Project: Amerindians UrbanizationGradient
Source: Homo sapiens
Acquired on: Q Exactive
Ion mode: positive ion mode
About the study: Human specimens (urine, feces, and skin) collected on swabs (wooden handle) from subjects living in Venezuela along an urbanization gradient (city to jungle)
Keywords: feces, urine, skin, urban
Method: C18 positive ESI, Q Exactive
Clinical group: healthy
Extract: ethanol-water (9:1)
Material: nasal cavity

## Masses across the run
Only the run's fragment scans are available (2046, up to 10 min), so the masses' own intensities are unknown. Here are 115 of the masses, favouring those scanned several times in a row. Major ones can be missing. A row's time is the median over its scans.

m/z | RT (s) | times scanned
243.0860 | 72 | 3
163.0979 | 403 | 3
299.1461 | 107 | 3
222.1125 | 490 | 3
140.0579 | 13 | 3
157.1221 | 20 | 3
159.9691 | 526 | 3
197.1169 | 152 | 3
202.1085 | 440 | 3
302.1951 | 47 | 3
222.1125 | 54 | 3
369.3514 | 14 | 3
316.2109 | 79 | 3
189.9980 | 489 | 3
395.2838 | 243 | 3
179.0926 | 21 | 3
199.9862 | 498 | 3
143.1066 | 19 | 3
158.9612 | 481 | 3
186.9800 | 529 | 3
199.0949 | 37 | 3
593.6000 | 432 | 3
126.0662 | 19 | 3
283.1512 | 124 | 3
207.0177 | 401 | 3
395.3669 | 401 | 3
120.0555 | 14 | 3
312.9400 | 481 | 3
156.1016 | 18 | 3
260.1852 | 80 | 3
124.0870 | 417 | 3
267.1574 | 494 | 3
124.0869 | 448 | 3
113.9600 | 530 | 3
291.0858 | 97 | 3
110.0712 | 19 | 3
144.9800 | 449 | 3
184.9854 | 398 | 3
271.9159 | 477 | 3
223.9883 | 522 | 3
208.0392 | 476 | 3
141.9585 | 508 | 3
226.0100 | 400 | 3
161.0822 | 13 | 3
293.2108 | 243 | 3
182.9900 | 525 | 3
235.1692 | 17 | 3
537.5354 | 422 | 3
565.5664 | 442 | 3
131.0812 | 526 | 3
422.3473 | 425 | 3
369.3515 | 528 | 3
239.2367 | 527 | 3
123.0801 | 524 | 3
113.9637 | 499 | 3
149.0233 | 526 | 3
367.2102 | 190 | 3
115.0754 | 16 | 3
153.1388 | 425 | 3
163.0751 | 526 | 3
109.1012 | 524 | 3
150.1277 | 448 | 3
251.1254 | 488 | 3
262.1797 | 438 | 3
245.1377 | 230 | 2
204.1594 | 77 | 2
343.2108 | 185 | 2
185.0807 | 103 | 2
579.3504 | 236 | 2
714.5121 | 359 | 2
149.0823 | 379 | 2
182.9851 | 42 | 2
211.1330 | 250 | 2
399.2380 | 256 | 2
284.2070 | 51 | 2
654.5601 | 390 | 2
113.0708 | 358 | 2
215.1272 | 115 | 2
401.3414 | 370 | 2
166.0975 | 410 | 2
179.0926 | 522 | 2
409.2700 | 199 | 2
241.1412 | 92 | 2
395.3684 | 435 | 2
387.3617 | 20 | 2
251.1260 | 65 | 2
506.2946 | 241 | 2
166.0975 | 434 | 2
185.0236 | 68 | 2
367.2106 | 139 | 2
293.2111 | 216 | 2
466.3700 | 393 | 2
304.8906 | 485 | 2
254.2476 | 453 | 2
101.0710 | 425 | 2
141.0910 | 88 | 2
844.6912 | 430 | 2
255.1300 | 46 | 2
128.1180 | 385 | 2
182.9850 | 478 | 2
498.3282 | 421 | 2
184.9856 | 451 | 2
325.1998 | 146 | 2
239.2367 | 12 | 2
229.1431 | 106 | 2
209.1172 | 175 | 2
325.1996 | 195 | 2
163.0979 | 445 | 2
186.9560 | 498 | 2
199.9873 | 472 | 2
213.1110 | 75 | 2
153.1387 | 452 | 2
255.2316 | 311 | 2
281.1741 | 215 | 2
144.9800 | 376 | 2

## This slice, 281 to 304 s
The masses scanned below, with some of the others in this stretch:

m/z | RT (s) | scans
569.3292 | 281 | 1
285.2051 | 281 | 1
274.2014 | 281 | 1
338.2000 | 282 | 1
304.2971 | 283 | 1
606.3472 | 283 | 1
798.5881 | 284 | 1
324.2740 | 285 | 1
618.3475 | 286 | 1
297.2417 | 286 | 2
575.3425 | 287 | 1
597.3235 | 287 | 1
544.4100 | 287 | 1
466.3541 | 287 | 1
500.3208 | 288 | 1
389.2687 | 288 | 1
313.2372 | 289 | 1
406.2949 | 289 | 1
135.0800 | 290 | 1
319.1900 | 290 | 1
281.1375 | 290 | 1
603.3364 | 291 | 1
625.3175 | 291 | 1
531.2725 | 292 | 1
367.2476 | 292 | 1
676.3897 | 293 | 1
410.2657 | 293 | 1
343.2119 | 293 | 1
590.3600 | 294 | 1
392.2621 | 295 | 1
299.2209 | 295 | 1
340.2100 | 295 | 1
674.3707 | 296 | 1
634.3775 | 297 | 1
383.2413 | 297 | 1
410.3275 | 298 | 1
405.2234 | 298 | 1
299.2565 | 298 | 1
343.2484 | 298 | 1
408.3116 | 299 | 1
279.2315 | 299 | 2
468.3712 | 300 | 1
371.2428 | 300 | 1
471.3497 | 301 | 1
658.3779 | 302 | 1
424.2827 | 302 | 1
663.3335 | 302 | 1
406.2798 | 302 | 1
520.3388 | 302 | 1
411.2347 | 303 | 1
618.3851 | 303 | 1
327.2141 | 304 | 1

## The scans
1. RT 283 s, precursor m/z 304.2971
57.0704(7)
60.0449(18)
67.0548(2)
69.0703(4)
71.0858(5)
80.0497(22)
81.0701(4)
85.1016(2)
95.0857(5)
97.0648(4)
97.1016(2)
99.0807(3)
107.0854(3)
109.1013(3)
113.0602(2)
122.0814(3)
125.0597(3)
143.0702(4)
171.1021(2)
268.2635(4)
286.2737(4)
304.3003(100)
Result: Small ions: 95.0857 C7H11+, 80.0497 C5H6N+, 71.0858 C5H11+, 60.0449 C2H6NO+, 57.0704 C4H9+. Formula: undetermined. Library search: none.

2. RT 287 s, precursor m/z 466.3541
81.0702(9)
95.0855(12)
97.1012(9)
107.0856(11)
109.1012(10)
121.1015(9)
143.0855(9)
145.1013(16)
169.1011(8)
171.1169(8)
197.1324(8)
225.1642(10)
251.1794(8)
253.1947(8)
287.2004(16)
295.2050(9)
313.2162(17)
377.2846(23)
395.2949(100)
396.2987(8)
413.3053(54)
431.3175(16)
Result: Level 3: related to the [M+NH4]+ ion of trihydroxycholestanoic acid, CC(CCCC(C)C1CCC2C3C(O)CC4CC(O)CCC4(C)C3CC(O)C12C)C(=O)O, with -H2 (-2.0157 Da). So [M+NH4]+ of C27H44O5. Likely change: two fewer hydrogens (one more ring or double bond). The scaffold is a hypothesis.

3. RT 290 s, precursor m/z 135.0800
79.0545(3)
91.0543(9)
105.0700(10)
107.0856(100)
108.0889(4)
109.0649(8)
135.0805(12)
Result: Mass differences fit CO to 107.0856, CH2O to 105.0700. Likely formula C9H10O ([M+H]+, ion C9H11O+). Class: Benzene and substituted derivatives.
Chance of each structure for C9H10O [M+H]+: 3,4-Dimethylbenzaldehyde, Cc1ccc(C=O)cc1C: 15%; 2,4-Dimethylbenzaldehyde, Cc1ccc(C=O)c(C)c1: 7%; 3,5-Dimethylbenzaldehyde, Cc1cc(C)cc(C=O)c1: 4%; other: 74%

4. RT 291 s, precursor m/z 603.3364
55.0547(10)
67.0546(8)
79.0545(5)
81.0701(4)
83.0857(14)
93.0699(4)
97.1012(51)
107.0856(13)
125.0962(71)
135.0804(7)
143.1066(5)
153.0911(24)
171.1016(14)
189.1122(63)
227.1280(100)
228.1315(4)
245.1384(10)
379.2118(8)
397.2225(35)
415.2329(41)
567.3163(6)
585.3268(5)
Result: Tentative composition C30H51O12+.

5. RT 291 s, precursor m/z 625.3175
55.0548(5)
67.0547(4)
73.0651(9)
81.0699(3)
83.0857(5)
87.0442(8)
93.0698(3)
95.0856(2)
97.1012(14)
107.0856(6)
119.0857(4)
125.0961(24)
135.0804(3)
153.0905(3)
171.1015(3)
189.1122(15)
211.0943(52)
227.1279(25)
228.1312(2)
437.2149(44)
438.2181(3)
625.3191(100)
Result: Tentative composition C30H50NaO12+.

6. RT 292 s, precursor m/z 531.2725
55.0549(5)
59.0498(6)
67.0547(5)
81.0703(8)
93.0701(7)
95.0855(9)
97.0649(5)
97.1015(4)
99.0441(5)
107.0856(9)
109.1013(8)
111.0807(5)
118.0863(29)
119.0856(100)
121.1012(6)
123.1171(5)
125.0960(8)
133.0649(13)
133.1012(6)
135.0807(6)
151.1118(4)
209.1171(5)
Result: Small ions: 119.0856 C9H11+, 118.0863 C5H12NO2+, 109.1013 C8H13+, 107.0856 C8H11+, 95.0855 C7H11+. Formula candidates: C25H43N2O8S+ 0.10. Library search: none.

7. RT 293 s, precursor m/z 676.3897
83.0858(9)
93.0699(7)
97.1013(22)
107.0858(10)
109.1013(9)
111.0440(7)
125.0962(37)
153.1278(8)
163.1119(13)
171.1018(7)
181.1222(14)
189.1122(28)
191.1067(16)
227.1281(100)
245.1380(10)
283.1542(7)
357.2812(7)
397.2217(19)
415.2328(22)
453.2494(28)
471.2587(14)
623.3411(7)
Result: Likely formula C33H54O13 ([M+NH4]+, ion C33H58NO13+). A better scan would help confirm this.

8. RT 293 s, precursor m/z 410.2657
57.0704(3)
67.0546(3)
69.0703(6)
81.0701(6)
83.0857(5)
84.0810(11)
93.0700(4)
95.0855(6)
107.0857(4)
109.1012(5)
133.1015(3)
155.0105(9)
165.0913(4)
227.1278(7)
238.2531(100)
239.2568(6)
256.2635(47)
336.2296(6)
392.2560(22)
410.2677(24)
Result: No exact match. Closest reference: LPE O-18:2 ([M+H]+ 464.3136), shifted by -54.0470 (-C4H6). Likely C19H40NO6P, observed as [M+H]+. The link is tentative.

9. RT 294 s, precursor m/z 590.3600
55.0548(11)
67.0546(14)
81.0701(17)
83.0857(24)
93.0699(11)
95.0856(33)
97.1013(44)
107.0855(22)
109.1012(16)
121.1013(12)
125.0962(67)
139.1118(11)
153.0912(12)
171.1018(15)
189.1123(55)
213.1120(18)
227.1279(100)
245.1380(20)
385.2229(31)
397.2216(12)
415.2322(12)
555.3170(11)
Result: Small ions: 107.0855 C8H11+, 97.1013 C7H13+, 95.0856 C7H11+, 83.0857 C6H11+, 81.0701 C6H9+. Formula: undetermined. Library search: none.

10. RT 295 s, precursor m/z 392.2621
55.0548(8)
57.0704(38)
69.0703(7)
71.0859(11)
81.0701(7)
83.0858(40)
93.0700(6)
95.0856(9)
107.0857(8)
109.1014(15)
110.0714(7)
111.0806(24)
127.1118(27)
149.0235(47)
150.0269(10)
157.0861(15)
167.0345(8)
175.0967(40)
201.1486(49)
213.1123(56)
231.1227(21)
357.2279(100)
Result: Tentative composition C19H38NO7+.

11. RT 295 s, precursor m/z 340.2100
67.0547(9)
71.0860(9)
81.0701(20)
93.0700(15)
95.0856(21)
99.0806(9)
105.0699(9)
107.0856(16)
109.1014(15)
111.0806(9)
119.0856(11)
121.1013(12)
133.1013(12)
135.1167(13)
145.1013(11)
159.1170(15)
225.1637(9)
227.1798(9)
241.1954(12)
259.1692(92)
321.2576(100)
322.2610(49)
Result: Likely formula C18H26O5 ([M+NH4]+, ion C18H30NO5+).

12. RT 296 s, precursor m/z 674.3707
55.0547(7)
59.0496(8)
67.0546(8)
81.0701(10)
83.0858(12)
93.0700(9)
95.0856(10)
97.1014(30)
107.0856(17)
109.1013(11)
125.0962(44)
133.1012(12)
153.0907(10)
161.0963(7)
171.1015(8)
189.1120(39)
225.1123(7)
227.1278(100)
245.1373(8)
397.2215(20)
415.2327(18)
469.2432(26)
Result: Small ions: 109.1013 C8H13+, 107.0856 C8H11+, 97.1014 C7H13+, 83.0858 C6H11+, 81.0701 C6H9+. Formula candidates: C31H57NNaO13+ 0.16. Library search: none.

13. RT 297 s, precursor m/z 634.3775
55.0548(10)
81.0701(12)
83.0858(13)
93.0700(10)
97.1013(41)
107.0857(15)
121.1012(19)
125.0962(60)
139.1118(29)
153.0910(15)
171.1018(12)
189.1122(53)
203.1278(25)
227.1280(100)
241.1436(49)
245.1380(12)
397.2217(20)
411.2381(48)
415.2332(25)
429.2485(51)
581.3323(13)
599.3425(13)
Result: Mass differences fit H2O + NH3 to 599.3425. Tentative composition C31H56NO12+.

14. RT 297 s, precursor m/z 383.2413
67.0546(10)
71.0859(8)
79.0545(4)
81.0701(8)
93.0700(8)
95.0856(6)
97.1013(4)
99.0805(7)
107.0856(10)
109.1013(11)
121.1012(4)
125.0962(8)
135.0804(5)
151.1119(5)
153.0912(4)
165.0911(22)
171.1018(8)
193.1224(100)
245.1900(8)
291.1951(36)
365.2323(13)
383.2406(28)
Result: Mass differences fit H2O to 365.2323. Likely formula C21H34O6 ([M+H]+, ion C21H35O6+). A better scan would help confirm this.

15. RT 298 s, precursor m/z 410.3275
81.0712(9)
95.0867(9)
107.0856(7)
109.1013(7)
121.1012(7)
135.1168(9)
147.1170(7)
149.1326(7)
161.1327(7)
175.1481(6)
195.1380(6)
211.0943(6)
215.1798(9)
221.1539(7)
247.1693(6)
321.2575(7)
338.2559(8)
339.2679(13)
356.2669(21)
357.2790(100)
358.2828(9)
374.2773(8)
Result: Formula C24H40O4, ion [M+NH4]+. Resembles Deoxycholic acid (CC(CCC(=O)O)C1CCC2C3CCC4CC(O)CCC4(C)C3CC(O)C12C) but not peak for peak; possibly an isomer. Could also be ChenoDeoxyCholic acid (CC(CCC(=O)O)C1CCC2C3C(O)CC4CC(O)CCC4(C)C3CCC12C). Class: Lipids and lipid-like molecules > Steroids and steroid derivatives.

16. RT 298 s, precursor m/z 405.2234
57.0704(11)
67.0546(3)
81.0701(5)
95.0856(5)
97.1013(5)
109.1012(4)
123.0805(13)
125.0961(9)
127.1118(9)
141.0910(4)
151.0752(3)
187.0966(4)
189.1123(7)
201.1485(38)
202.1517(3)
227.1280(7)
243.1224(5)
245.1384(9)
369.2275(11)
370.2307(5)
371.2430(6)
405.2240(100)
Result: Elutes with scan 14, and the two masses fit one molecule, C21H34O6, as [M+H]+ there and [M+Na]+ here. The ion is then C21H34NaO6+.

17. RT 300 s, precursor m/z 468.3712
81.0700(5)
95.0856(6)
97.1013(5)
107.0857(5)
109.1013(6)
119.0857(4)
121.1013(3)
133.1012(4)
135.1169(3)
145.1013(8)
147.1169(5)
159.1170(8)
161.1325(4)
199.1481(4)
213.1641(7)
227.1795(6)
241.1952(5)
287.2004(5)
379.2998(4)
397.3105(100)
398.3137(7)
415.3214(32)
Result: [M+NH4]+ of C27H46O5, probably trihydroxycholestanoic acid, CC(CCCC(C)C1CCC2C3C(O)CC4CC(O)CCC4(C)C3CC(O)C12C)C(=O)O. Class: Steroids and steroid derivatives.
Chance of each structure for C27H46O5 [M+NH4]+: trihydroxycholestanoic acid, CC(CCCC(C)C1CCC2C3C(O)CC4CC(O)CCC4(C)C3CC(O)C12C)C(=O)O: 77%; CC(CCCC(C)C1CC(O)C2C3C(O)CC4CC(O)CCC4(C)C3CCC12C)C(=O)O: 3%; other: 20%

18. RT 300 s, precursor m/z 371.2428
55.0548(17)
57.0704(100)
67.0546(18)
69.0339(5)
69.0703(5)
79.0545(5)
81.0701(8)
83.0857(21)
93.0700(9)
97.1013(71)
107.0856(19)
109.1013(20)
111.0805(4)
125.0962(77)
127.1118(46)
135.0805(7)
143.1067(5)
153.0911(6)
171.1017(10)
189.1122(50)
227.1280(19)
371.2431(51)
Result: Tentative composition C20H35O6+.

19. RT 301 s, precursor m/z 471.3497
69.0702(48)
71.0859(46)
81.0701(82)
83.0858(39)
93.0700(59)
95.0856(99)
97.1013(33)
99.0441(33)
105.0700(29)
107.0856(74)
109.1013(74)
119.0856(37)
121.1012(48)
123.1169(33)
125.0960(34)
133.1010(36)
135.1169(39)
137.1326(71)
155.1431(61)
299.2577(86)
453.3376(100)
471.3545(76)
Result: Small ions: 137.1326 C10H17+, 109.1013 C8H13+, 107.0856 C8H11+, 95.0856 C7H11+, 81.0701 C6H9+. Formula candidates: C27H51O4S+ 0.75. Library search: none.

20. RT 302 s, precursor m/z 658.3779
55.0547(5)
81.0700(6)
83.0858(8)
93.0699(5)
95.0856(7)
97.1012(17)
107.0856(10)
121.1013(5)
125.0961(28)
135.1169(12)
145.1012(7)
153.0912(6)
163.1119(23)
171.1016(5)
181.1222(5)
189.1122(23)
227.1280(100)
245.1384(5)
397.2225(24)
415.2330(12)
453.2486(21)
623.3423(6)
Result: Small ions: 163.1119 C11H15O+, 135.1169 C10H15+, 107.0856 C8H11+, 97.1012 C7H13+, 83.0858 C6H11+. Formula candidates: C33H56NO12+ 0.22. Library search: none.

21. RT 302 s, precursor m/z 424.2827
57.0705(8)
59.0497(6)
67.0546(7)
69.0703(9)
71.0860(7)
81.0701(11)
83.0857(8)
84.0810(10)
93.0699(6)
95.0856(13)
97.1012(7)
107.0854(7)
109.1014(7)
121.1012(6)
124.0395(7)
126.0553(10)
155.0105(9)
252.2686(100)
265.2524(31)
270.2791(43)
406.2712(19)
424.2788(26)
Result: Mass differences fit H2O to 406.2712. Tentatively the lipid LPE O-15:1 (C20H42NO6P, [M+H]+).

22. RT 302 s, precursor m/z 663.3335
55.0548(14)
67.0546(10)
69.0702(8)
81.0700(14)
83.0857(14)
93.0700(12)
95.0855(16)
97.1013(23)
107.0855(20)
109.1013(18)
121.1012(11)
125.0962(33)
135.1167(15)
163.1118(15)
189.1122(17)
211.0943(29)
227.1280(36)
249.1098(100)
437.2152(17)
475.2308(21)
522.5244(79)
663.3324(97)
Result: Small ions: 135.1167 C10H15+, 109.1013 C8H13+, 107.0855 C8H11+, 97.1013 C7H13+, 95.0855 C7H11+. Formula: undetermined. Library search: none.

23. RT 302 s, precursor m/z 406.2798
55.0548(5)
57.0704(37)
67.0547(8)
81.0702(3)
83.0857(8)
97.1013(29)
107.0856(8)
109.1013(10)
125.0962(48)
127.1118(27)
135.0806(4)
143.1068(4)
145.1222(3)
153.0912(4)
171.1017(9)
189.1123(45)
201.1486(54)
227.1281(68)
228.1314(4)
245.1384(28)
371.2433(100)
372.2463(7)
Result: Mass differences fit H2O + NH3 to 371.2433. Tentative composition C20H40NO7+.

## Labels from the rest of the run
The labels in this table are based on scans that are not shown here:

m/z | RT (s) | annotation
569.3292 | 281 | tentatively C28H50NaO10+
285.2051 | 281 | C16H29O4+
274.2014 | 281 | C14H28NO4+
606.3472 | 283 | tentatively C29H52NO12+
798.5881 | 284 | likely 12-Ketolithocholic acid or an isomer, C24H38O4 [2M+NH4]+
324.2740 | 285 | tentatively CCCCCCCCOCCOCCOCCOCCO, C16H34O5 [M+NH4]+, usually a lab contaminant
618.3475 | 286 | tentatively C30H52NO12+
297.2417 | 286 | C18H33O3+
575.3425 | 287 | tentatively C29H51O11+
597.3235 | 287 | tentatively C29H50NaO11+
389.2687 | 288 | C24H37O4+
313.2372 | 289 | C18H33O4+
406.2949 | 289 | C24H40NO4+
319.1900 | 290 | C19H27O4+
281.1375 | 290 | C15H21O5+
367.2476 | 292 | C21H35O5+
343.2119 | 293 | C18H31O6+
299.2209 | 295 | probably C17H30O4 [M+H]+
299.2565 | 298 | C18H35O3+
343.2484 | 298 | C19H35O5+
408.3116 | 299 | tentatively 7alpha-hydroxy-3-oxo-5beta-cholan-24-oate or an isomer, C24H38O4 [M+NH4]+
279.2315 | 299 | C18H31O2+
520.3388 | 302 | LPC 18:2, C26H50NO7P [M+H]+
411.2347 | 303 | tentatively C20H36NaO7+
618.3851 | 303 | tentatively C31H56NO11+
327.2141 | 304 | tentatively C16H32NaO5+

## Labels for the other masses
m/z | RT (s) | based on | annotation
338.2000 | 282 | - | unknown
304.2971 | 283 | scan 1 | unknown
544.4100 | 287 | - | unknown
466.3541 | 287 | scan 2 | probably C27H44O5 [M+NH4]+
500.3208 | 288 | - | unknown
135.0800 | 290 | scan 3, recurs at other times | probably C9H10O [M+H]+ (perhaps background, or a peak's tail)
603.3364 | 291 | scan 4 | tentatively C30H51O12+
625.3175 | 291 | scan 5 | tentatively C30H50NaO12+
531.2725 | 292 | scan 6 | unknown
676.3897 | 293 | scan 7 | probably C33H54O13 [M+NH4]+
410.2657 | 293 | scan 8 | probably C19H40NO6P [M+H]+
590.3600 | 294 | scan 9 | unknown
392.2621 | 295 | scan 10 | tentatively C19H38NO7+
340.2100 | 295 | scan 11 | probably C18H26O5 [M+NH4]+
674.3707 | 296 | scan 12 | unknown
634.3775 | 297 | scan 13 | tentatively C31H56NO12+
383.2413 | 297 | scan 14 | probably C21H34O6 [M+H]+
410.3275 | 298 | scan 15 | tentatively Deoxycholic acid or an isomer, C24H40O4 [M+NH4]+
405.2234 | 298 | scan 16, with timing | probably [M+Na]+ of the molecule that gives 383.2413 (C21H34O6)
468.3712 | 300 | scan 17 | likely trihydroxycholestanoic acid, C27H46O5 [M+NH4]+
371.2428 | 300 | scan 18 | tentatively C20H35O6+
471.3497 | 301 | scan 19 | unknown
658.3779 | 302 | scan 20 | unknown
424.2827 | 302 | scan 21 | tentatively LPE O-15:1, C20H42NO6P [M+H]+
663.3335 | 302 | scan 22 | unknown
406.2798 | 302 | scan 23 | tentatively C20H40NO7+

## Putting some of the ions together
- At 297 s, 2 masses probably come from one molecule, C21H34O6: 383.2413 [M+H]+ and 405.2234 [M+Na]+.